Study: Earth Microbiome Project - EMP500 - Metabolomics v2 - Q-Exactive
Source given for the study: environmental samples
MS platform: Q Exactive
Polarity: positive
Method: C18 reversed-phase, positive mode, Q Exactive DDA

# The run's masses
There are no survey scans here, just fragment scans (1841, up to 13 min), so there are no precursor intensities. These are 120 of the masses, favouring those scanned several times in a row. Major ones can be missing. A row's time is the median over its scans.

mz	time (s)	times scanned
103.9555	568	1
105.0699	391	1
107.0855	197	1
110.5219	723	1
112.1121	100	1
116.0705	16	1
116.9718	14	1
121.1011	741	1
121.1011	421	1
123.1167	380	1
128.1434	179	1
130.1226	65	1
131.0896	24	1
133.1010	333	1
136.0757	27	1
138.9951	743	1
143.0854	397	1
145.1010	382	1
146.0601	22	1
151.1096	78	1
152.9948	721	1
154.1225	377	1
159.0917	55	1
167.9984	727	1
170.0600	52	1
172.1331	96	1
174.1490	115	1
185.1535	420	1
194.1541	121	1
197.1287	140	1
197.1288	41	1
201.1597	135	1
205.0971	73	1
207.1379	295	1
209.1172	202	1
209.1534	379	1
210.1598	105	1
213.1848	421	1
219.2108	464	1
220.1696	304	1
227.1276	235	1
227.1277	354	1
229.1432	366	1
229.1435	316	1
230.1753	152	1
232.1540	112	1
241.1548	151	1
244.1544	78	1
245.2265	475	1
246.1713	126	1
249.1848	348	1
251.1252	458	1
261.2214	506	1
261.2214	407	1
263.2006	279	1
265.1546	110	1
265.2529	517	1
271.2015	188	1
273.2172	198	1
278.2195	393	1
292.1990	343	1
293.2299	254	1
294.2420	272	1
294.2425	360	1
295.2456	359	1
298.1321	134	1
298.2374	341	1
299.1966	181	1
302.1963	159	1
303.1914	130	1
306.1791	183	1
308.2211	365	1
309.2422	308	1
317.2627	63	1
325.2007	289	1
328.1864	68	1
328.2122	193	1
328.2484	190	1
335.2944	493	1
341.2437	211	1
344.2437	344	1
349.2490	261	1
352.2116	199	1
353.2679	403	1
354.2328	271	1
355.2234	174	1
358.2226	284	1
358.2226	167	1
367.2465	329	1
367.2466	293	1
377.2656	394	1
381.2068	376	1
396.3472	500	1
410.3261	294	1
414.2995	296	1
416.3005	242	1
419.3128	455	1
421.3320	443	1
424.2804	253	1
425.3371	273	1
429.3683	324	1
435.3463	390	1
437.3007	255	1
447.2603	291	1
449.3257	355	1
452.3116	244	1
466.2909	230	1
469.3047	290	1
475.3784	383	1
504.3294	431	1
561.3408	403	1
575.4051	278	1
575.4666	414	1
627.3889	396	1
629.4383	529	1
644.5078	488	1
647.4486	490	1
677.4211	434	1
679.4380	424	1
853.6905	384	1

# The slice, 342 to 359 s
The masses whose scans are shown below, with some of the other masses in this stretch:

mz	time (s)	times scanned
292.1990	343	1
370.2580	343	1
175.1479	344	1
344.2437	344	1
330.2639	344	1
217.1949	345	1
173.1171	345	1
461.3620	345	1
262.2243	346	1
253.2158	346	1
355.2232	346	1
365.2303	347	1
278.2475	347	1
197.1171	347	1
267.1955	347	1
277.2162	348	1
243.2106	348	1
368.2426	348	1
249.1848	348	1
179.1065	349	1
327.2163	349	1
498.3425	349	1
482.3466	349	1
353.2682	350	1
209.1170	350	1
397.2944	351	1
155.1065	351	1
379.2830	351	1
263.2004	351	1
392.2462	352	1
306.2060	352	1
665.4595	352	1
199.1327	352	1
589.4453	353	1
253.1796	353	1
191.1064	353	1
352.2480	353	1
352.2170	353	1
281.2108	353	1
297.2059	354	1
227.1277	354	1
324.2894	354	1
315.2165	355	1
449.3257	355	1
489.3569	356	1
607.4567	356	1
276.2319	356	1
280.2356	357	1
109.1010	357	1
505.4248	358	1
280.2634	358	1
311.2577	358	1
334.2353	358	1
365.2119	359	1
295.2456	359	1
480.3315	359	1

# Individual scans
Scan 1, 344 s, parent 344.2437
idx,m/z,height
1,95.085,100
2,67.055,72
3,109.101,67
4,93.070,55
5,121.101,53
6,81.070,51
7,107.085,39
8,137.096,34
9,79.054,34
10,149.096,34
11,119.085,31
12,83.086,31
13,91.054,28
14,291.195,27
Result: A weak lead: FA 18:3;O3, C18H30O5, [M+NH4]+.
Annotated peaks: 291.195 = C18H27O3+ (loss of 2 H2O + NH3); 149.096 = C10H13O+; 137.096 = C9H13O+; 119.085 = C9H11+; 109.101 = C8H13+; 107.085 = C8H11+; 95.085 = C7H11+; 93.070 = C7H9+; 91.054 = C7H7+; 83.086 = C6H11+; 81.070 = C6H9+; 79.054 = C6H7+; 67.055 = C5H7+

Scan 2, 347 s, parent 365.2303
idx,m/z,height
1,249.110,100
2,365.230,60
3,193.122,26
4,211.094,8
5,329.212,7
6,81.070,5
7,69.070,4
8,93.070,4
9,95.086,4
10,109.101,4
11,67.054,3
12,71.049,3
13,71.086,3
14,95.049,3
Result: Small ions: 81.070 C6H9+. Tentative formulas, best first: C19H34NaO5+ 0.11.

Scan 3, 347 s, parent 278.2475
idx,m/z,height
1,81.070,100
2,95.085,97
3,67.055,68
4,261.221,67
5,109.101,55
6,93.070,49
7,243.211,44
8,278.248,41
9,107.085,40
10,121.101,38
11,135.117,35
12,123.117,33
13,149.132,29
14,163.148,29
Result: Ion formula C18H32NO+; adduct and structure open. Likely class: Fatty Acyls.
Annotated peaks: 278.248 = C18H32NO+ (precursor); 261.221 = C18H29O+ (loss of NH3); 243.211 = C18H27+ (loss of H2O + NH3); 163.148 = C12H19+; 149.132 = C11H17+; 135.117 = C10H15+; 123.117 = C9H15+; 109.101 = C8H13+; 107.085 = C8H11+; 95.085 = C7H11+; 93.070 = C7H9+; 81.070 = C6H9+; 67.055 = C5H7+

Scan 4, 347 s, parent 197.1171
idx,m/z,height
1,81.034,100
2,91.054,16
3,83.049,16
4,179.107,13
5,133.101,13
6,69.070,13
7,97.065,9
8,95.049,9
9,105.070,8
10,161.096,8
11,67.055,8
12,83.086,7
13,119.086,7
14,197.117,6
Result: Level 3: related to the [M+H-H2O]+ ion of Dihydrojasmonic Acid, CCCCCC1C(=O)CCC1CC(=O)O, with +O -CH2 (+1.9793 Da). 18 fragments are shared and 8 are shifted. Ion formula C11H17O3+. The link is tentative.
Annotated peaks: 197.117 = C11H17O3+ (precursor); 179.107 = C11H15O2+ (loss of H2O); 161.096 = C11H13O+ (loss of 2 H2O); 119.086 = C9H11+ (loss of C2H6O3); 105.070 = C8H9+ (loss of C3H8O3); 97.065 = C6H9O+; 95.049 = C6H7O+; 91.054 = C7H7+; 83.086 = C6H11+; 83.049 = C5H7O+; 81.034 = C5H5O+; 69.070 = C5H9+; 67.055 = C5H7+

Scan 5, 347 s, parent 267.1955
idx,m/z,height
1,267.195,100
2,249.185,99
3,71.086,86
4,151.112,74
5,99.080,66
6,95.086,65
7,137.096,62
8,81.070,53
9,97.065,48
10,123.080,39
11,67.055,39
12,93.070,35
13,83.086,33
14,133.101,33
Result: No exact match. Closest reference: FA 18:3;O ([M+H]+ 295.2268), shifted by -28.0313 (-C2H4). 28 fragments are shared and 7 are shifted. Ion C16H27O3+, neutral C16H26O3. Likely change: C2H4 fewer (chain two carbons shorter). The link is tentative.
Annotated peaks: 267.195 = C16H27O3+ (precursor); 249.185 = C16H25O2+ (loss of H2O); 151.112 = C10H15O+; 137.096 = C9H13O+; 123.080 = C8H11O+; 99.080 = C6H11O+; 97.065 = C6H9O+; 95.086 = C7H11+; 93.070 = C7H9+; 83.086 = C6H11+; 81.070 = C6H9+; 71.086 = C5H11+; 67.055 = C5H7+

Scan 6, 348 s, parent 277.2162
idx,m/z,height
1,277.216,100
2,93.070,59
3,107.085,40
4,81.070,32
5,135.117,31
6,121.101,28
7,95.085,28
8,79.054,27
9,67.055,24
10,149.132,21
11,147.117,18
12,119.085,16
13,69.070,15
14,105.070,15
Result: Ion formula C18H29O2+; adduct and structure open.
Annotated peaks: 277.216 = C18H29O2+ (precursor); 149.132 = C11H17+; 147.117 = C11H15+; 135.117 = C10H15+; 119.085 = C9H11+; 107.085 = C8H11+; 105.070 = C8H9+; 95.085 = C7H11+; 93.070 = C7H9+; 81.070 = C6H9+; 79.054 = C6H7+; 69.070 = C5H9+; 67.055 = C5H7+

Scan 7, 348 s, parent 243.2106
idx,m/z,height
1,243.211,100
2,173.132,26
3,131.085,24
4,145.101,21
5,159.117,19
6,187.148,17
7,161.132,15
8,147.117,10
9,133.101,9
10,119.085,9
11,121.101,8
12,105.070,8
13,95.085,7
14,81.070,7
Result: Ion formula C18H27+; adduct and structure open.
Annotated peaks: 243.211 = C18H27+ (precursor); 187.148 = C14H19+ (loss of C4H8); 173.132 = C13H17+ (loss of C5H10); 161.132 = C12H17+ (loss of C6H10); 159.117 = C12H15+ (loss of C6H12); 147.117 = C11H15+ (loss of C7H12); 145.101 = C11H13+ (loss of C7H14); 131.085 = C10H11+; 119.085 = C9H11+; 105.070 = C8H9+; 95.085 = C7H11+; 81.070 = C6H9+

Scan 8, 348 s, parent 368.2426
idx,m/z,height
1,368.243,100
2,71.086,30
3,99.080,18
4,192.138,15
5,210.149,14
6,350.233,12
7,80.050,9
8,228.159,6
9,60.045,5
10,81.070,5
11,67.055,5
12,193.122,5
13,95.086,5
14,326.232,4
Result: Ion formula C20H34NO5+; adduct and structure open.
Annotated peaks: 368.243 = C20H34NO5+ (precursor); 350.233 = C20H32NO4+ (loss of H2O); 326.232 = C18H32NO4+ (loss of C2H2O); 228.159 = C12H22NO3+; 210.149 = C12H20NO2+; 193.122 = C12H17O2+; 192.138 = C12H18NO+; 99.080 = C6H11O+; 95.086 = C7H11+; 81.070 = C6H9+; 80.050 = C5H6N+; 71.086 = C5H11+; 67.055 = C5H7+; 60.045 = C2H6NO+

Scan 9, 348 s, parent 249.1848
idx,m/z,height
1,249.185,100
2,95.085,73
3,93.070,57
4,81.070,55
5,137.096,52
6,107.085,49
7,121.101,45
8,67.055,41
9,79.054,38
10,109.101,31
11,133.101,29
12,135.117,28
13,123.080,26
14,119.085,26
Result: Appears at about the same time as scan 5, and together they fit one molecule, C16H26O3, as [M+H]+ there and [M+H-H2O]+ here. So this ion is probably C16H25O2+.
Annotated peaks: 249.185 = C16H25O2+ (precursor); 137.096 = C9H13O+; 135.117 = C10H15+; 123.080 = C8H11O+; 119.085 = C9H11+; 109.101 = C8H13+; 107.085 = C8H11+; 95.085 = C7H11+; 93.070 = C7H9+; 81.070 = C6H9+; 79.054 = C6H7+; 67.055 = C5H7+

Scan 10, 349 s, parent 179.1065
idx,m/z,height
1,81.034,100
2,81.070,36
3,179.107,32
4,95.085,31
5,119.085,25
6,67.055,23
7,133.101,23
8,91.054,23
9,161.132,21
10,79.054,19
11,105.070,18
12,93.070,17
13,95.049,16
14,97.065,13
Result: Ion formula C11H15O2+; adduct and structure open. May be an in-source fragment.
Annotated peaks: 179.107 = C11H15O2+ (precursor); 119.085 = C9H11+ (loss of C2H4O2); 105.070 = C8H9+ (loss of C3H6O2); 97.065 = C6H9O+ (loss of C5H6O); 95.085 = C7H11+ (loss of C4H4O2); 95.049 = C6H7O+ (loss of C5H8O); 93.070 = C7H9+ (loss of C4H6O2); 91.054 = C7H7+ (loss of C4H8O2); 81.070 = C6H9+ (loss of C5H6O2); 81.034 = C5H5O+ (loss of C6H10O); 79.054 = C6H7+; 67.055 = C5H7+

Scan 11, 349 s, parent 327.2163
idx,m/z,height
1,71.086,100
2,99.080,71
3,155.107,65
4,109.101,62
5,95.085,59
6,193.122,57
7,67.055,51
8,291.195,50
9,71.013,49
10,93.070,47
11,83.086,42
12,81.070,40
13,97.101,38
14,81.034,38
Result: Appears at about the same time as scan 1, and together they fit one molecule, C18H30O5, as [M+NH4]+ there and [M+H]+ here. The ion is then C18H31O5+.
Annotated peaks: 193.122 = C12H17O2+; 155.107 = C9H15O2+; 109.101 = C8H13+; 99.080 = C6H11O+; 97.101 = C7H13+; 95.085 = C7H11+; 93.070 = C7H9+; 83.086 = C6H11+; 81.070 = C6H9+; 81.034 = C5H5O+; 71.086 = C5H11+; 67.055 = C5H7+

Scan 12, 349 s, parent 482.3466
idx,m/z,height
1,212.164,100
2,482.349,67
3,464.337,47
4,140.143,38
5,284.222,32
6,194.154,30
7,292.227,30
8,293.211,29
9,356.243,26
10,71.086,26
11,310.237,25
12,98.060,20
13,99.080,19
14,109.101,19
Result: Best ion formula, uncertain: C27H48NO6+. Another ion of the same compound would help confirm this.
Annotated peaks: 482.349 = C27H48NO6+ (precursor); 464.337 = C27H46NO5+ (loss of H2O); 356.243 = C19H34NO5+; 310.237 = C18H32NO3+; 293.211 = C18H29O3+; 292.227 = C18H30NO2+; 284.222 = C16H30NO3+; 212.164 = C12H22NO2+; 194.154 = C12H20NO+; 140.143 = C9H18N+; 109.101 = C8H13+; 99.080 = C6H11O+; 98.060 = C5H8NO+; 71.086 = C5H11+

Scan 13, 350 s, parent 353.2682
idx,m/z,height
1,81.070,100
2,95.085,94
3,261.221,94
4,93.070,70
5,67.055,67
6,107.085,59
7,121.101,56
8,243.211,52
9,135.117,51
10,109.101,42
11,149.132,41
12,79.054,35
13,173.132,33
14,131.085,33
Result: A weak lead: MG 18:3, C21H36O4, [M+H]+.
Annotated peaks: 261.221 = C18H29O+ (loss of C3H8O3); 243.211 = C18H27+; 173.132 = C13H17+; 149.132 = C11H17+; 135.117 = C10H15+; 131.085 = C10H11+; 109.101 = C8H13+; 107.085 = C8H11+; 95.085 = C7H11+; 93.070 = C7H9+; 81.070 = C6H9+; 79.054 = C6H7+; 67.055 = C5H7+

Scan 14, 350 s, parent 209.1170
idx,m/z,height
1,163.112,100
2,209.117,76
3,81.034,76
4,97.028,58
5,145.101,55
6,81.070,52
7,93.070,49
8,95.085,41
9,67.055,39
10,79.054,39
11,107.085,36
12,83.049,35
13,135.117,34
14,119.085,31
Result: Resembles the [M+H-H2O]+ spectrum of FA 18:3;O2 (m/z 293.2111); the precursor differs by -C6H12. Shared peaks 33, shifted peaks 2. That gives C12H17O3+. Treat the relationship as a lead only.
Annotated peaks: 209.117 = C12H17O3+ (precursor); 163.112 = C11H15O+ (loss of CH2O2); 145.101 = C11H13+ (loss of CH2O2 + H2O); 135.117 = C10H15+ (loss of C2H2O3); 119.085 = C9H11+ (loss of C3H6O3); 107.085 = C8H11+; 95.085 = C7H11+; 93.070 = C7H9+; 83.049 = C5H7O+; 81.070 = C6H9+; 81.034 = C5H5O+; 79.054 = C6H7+; 67.055 = C5H7+

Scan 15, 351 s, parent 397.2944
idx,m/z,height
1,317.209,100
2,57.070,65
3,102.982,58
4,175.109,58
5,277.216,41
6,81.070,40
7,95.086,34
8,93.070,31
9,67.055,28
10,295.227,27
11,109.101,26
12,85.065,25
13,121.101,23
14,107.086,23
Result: Best ion formula, uncertain: C23H41O5+.
Annotated peaks: 295.227 = C18H31O3+; 277.216 = C18H29O2+; 109.101 = C8H13+; 107.086 = C8H11+; 95.086 = C7H11+; 93.070 = C7H9+; 85.065 = C5H9O+; 81.070 = C6H9+; 67.055 = C5H7+; 57.070 = C4H9+

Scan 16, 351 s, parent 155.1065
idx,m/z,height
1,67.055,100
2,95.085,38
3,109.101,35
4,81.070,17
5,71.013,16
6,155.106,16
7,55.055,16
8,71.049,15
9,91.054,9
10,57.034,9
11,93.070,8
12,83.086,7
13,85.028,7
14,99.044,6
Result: Ion formula C9H15O2+; adduct and structure open.
Annotated peaks: 155.106 = C9H15O2+ (precursor); 109.101 = C8H13+ (loss of CH2O2); 99.044 = C5H7O2+ (loss of C4H8); 95.085 = C7H11+ (loss of C2H4O2); 93.070 = C7H9+ (loss of C2H6O2); 91.054 = C7H7+; 85.028 = C4H5O2+ (loss of C5H10); 83.086 = C6H11+ (loss of C3H4O2); 81.070 = C6H9+ (loss of C3H6O2); 71.049 = C4H7O+ (loss of C5H8O); 71.013 = C3H3O2+ (loss of C6H12); 67.055 = C5H7+ (loss of C4H8O2); 57.034 = C3H5O+ (loss of C6H10O); 55.055 = C4H7+

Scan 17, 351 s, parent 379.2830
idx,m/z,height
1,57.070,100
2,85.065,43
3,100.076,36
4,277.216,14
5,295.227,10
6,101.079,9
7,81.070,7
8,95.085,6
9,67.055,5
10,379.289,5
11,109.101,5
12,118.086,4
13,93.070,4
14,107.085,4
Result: Best ion formula, uncertain: C23H39O4+. Another ion of the same compound would help confirm this.
Annotated peaks: 379.289 = C23H39O4+ (precursor); 295.227 = C18H31O3+ (loss of C5H8O); 277.216 = C18H29O2+; 109.101 = C8H13+; 95.085 = C7H11+; 85.065 = C5H9O+; 81.070 = C6H9+; 67.055 = C5H7+; 57.070 = C4H9+

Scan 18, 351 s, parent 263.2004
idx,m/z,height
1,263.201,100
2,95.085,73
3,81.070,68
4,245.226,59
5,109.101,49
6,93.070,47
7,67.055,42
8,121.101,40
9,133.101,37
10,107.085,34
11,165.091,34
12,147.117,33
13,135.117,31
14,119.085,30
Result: Ion formula C17H27O2+; adduct and structure open. Likely class: Fatty Acyls.
Annotated peaks: 263.201 = C17H27O2+ (precursor); 165.091 = C10H13O2+ (loss of C7H14); 147.117 = C11H15+; 135.117 = C10H15+; 119.085 = C9H11+; 109.101 = C8H13+; 107.085 = C8H11+; 95.085 = C7H11+; 93.070 = C7H9+; 81.070 = C6H9+; 67.055 = C5H7+

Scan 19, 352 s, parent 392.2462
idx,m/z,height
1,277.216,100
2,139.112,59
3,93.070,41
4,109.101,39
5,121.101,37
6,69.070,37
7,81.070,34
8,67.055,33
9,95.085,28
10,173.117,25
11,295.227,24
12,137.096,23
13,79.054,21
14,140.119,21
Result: Tentative formulas, best first: C19H38NO5S+ 0.87; C22H35ClN3O+ 0.08. Top candidate: [M+H]+ of C19H37NO5S. Under C19H38NO5S+: assigned product ions: 295.227 C18H31O3+, 277.216 C18H29O2+, 173.117 C9H17O3+, 139.112 C9H15O+, 137.096 C9H13O+, 109.101 C8H13+, 95.085 C7H11+, 93.070 C7H9+, 81.070 C6H9+, 79.054 C6H7+, 69.070 C5H9+, 67.055 C5H7+.

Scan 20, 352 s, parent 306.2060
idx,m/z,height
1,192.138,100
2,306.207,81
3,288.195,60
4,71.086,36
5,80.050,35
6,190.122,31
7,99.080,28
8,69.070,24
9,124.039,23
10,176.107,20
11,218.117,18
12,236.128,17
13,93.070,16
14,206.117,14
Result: Ion formula C18H28NO3+; adduct and structure open.
Annotated peaks: 306.207 = C18H28NO3+ (precursor); 288.195 = C18H26NO2+ (loss of H2O); 236.128 = C13H18NO3+ (loss of C5H10); 218.117 = C13H16NO2+ (loss of C5H12O); 206.117 = C12H16NO2+; 192.138 = C12H18NO+; 190.122 = C12H16NO+; 176.107 = C11H14NO+; 124.039 = C6H6NO2+; 99.080 = C6H11O+; 93.070 = C7H9+; 80.050 = C5H6N+; 71.086 = C5H11+; 69.070 = C5H9+

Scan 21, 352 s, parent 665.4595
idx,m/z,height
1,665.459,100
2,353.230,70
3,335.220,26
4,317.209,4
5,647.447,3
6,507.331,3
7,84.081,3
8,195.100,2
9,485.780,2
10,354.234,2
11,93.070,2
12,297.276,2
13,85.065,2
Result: C36H66NaO9+; most likely C36H66O9 as [M+Na]+. No structure assigned. A better scan would help confirm this.
Annotated peaks: 665.459 = C36H66NaO9+ (precursor); 647.447 = C36H64NaO8+ (loss of H2O); 507.331 = C27H48NaO7+; 353.230 = C18H34NaO5+; 335.220 = C18H32NaO4+; 317.209 = C18H30NaO3+

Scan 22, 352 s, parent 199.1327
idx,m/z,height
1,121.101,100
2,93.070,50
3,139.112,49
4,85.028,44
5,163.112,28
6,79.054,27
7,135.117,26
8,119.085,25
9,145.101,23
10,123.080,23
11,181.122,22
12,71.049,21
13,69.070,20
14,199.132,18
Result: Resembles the [M+H]+ spectrum of 3-hydroxy-8-undecenoic acid (CCC=CCCCCC(O)CC(=O)O, m/z 201.1485); the precursor differs by -H2. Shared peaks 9, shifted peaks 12. Likely C11H18O3, observed as [M+H]+. The scaffold is a hypothesis.
Annotated peaks: 199.132 = C11H19O3+ (precursor); 181.122 = C11H17O2+ (loss of H2O); 163.112 = C11H15O+ (loss of 2 H2O); 145.101 = C11H13+ (loss of 3 H2O); 139.112 = C9H15O+ (loss of C2H4O2); 135.117 = C10H15+ (loss of CH2O2 + H2O); 123.080 = C8H11O+ (loss of C3H8O2); 119.085 = C9H11+; 93.070 = C7H9+; 79.054 = C6H7+; 71.049 = C4H7O+; 69.070 = C5H9+

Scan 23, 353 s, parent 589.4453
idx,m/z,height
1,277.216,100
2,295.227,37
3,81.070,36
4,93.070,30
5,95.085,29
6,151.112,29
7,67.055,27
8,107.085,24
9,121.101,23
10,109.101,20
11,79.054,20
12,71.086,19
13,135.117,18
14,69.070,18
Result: Ion formula C36H61O6+; adduct and structure open.
Annotated peaks: 295.227 = C18H31O3+; 277.216 = C18H29O2+; 151.112 = C10H15O+; 135.117 = C10H15+; 109.101 = C8H13+; 107.085 = C8H11+; 95.085 = C7H11+; 93.070 = C7H9+; 81.070 = C6H9+; 79.054 = C6H7+; 71.086 = C5H11+; 69.070 = C5H9+; 67.055 = C5H7+

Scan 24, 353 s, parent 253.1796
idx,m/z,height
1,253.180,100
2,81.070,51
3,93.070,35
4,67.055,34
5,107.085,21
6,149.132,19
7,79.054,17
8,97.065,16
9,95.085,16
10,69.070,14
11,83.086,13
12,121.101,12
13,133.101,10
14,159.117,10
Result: Ion formula C15H25O3+; adduct and structure open.
Annotated peaks: 253.180 = C15H25O3+ (precursor); 159.117 = C12H15+; 149.132 = C11H17+; 107.085 = C8H11+; 97.065 = C6H9O+; 95.085 = C7H11+; 93.070 = C7H9+; 83.086 = C6H11+; 81.070 = C6H9+; 79.054 = C6H7+; 69.070 = C5H9+; 67.055 = C5H7+

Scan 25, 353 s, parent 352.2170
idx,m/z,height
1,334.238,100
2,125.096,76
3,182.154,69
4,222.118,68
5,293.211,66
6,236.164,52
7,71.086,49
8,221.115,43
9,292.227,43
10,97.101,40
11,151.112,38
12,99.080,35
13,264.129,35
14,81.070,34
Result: Small ions: 151.112 C10H15O+, 125.096 C8H13O+, 99.080 C6H11O+, 97.101 C7H13+, 81.070 C6H9+, 71.086 C5H11+.

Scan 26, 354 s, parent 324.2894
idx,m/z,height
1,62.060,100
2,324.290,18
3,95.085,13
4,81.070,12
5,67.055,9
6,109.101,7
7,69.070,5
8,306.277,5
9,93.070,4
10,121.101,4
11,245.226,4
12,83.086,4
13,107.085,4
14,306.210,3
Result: [M+H]+ of NAE 18:2, C20H37NO2.
Annotated peaks: 324.290 = C20H38NO2+ (precursor); 109.101 = C8H13+; 95.085 = C7H11+; 93.070 = C7H9+; 81.070 = C6H9+; 69.070 = C5H9+; 67.055 = C5H7+; 62.060 = C2H8NO+

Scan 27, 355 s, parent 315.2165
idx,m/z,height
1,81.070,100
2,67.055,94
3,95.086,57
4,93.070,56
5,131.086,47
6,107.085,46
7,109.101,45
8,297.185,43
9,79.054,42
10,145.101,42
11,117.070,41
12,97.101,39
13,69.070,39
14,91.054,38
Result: Best ion formula, uncertain: C17H31O5+.
Annotated peaks: 145.101 = C11H13+; 131.086 = C10H11+; 117.070 = C9H9+; 109.101 = C8H13+; 107.085 = C8H11+; 97.101 = C7H13+; 95.086 = C7H11+; 93.070 = C7H9+; 91.054 = C7H7+; 81.070 = C6H9+; 79.054 = C6H7+; 69.070 = C5H9+; 67.055 = C5H7+

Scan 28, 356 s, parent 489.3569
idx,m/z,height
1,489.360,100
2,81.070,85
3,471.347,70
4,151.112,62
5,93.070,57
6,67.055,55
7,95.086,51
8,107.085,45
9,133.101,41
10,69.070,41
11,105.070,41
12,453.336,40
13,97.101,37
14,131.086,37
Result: Ion formula C30H49O5+; adduct and structure open.
Annotated peaks: 489.360 = C30H49O5+ (precursor); 471.347 = C30H47O4+ (loss of H2O); 453.336 = C30H45O3+ (loss of 2 H2O); 151.112 = C10H15O+; 131.086 = C10H11+; 107.085 = C8H11+; 105.070 = C8H9+; 97.101 = C7H13+; 95.086 = C7H11+; 93.070 = C7H9+; 81.070 = C6H9+; 69.070 = C5H9+; 67.055 = C5H7+

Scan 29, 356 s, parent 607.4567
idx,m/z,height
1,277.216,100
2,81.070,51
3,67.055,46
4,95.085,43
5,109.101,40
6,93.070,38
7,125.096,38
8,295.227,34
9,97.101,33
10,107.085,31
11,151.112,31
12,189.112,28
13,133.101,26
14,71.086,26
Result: Ion formula C36H63O7+; adduct and structure open. Another ion of the same compound would help confirm this.
Annotated peaks: 295.227 = C18H31O3+; 277.216 = C18H29O2+; 189.112 = C9H17O4+; 151.112 = C10H15O+; 125.096 = C8H13O+; 109.101 = C8H13+; 107.085 = C8H11+; 97.101 = C7H13+; 95.085 = C7H11+; 93.070 = C7H9+; 81.070 = C6H9+; 71.086 = C5H11+; 67.055 = C5H7+

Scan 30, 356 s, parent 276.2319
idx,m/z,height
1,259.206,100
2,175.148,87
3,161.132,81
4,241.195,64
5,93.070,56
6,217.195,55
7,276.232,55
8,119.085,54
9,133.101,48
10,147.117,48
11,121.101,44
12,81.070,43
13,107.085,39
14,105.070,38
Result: Ion formula C18H30NO+; adduct and structure open.
Annotated peaks: 276.232 = C18H30NO+ (precursor); 259.206 = C18H27O+ (loss of NH3); 241.195 = C18H25+ (loss of H2O + NH3); 217.195 = C16H25+ (loss of C2H5NO); 175.148 = C13H19+; 161.132 = C12H17+; 147.117 = C11H15+; 119.085 = C9H11+; 107.085 = C8H11+; 105.070 = C8H9+; 93.070 = C7H9+; 81.070 = C6H9+

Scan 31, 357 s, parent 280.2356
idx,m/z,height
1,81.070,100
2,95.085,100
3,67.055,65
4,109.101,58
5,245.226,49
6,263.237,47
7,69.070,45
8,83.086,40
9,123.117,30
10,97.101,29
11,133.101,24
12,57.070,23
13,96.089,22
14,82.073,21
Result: Best ion formula, uncertain: C18H31O2+. The selected precursor is its M+1 isotope peak.

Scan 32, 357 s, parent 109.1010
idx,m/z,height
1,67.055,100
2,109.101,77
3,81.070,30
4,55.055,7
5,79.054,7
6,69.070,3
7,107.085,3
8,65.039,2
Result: Ion formula C8H13+; adduct and structure open. May be an in-source fragment.
Annotated peaks: 109.101 = C8H13+ (precursor); 81.070 = C6H9+ (loss of C2H4); 79.054 = C6H7+ (loss of C2H6); 67.055 = C5H7+ (loss of C3H6); 55.055 = C4H7+ (loss of C4H6)

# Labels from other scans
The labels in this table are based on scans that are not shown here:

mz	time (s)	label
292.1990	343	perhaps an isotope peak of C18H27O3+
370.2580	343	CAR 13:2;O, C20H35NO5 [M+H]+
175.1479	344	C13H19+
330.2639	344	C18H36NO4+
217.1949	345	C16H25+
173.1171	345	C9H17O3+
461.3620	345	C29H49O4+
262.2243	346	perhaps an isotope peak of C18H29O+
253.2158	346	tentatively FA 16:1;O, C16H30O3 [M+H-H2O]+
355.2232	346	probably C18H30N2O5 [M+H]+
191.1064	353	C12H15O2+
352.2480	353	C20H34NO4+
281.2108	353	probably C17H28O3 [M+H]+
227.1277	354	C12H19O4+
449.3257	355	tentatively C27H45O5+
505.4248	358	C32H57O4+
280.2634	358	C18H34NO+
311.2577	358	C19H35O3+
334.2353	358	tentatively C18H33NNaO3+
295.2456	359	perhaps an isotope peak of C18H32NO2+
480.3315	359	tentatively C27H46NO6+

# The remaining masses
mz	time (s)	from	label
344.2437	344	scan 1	tentatively FA 18:3;O3, C18H30O5 [M+NH4]+
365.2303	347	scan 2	no label
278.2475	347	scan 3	C18H32NO+
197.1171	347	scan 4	C11H17O3+
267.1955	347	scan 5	probably C16H26O3 [M+H]+
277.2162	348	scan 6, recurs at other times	C18H29O2+ (perhaps background, or a peak's tail)
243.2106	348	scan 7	C18H27+
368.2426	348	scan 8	C20H34NO5+
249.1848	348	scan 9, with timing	probably [M+H-H2O]+ of the molecule that gives 267.1955 (C16H26O3)
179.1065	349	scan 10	C11H15O2+
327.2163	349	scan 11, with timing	probably [M+H]+ of the molecule that gives 344.2437 (tentatively FA 18:3;O3)
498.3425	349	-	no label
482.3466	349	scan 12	tentatively C27H48NO6+
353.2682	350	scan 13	tentatively MG 18:3, C21H36O4 [M+H]+
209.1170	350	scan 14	C12H17O3+
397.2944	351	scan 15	tentatively C23H41O5+
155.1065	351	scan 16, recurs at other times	C9H15O2+ (perhaps background, or a peak's tail)
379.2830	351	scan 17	tentatively C23H39O4+
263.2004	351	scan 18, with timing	probably [M+H-H2O]+ of the molecule that gives 281.2108 (C17H28O3)
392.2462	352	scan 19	no label
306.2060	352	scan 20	C18H28NO3+
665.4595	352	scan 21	probably C36H66O9 [M+Na]+
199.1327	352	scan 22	probably C11H18O3 [M+H]+
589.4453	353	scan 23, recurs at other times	C36H61O6+ (perhaps background, or a peak's tail)
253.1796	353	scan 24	C15H25O3+
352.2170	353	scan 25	no label
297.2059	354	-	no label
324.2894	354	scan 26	NAE 18:2, C20H37NO2 [M+H]+
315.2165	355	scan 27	tentatively C17H31O5+
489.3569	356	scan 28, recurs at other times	C30H49O5+ (perhaps background, or a peak's tail)
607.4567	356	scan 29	probably C36H63O7+
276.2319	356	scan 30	C18H30NO+
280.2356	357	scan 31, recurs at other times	perhaps an isotope peak of C18H31O2+ (perhaps background, or a peak's tail)
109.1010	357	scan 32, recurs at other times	C8H13+ (perhaps background, or a peak's tail)
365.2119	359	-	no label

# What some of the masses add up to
- At 344 s, 2 masses probably come from one molecule, tentatively FA 18:3;O3 (C18H30O5): 344.2437 [M+NH4]+ and 327.2163 [M+H]+.
- At 347 s, 2 masses probably come from one molecule, C16H26O3: 267.1955 [M+H]+ and 249.1848 [M+H-H2O]+.
- At 353 s, 2 masses probably come from one molecule, C17H28O3: 281.2108 [M+H]+ and 263.2004 [M+H-H2O]+.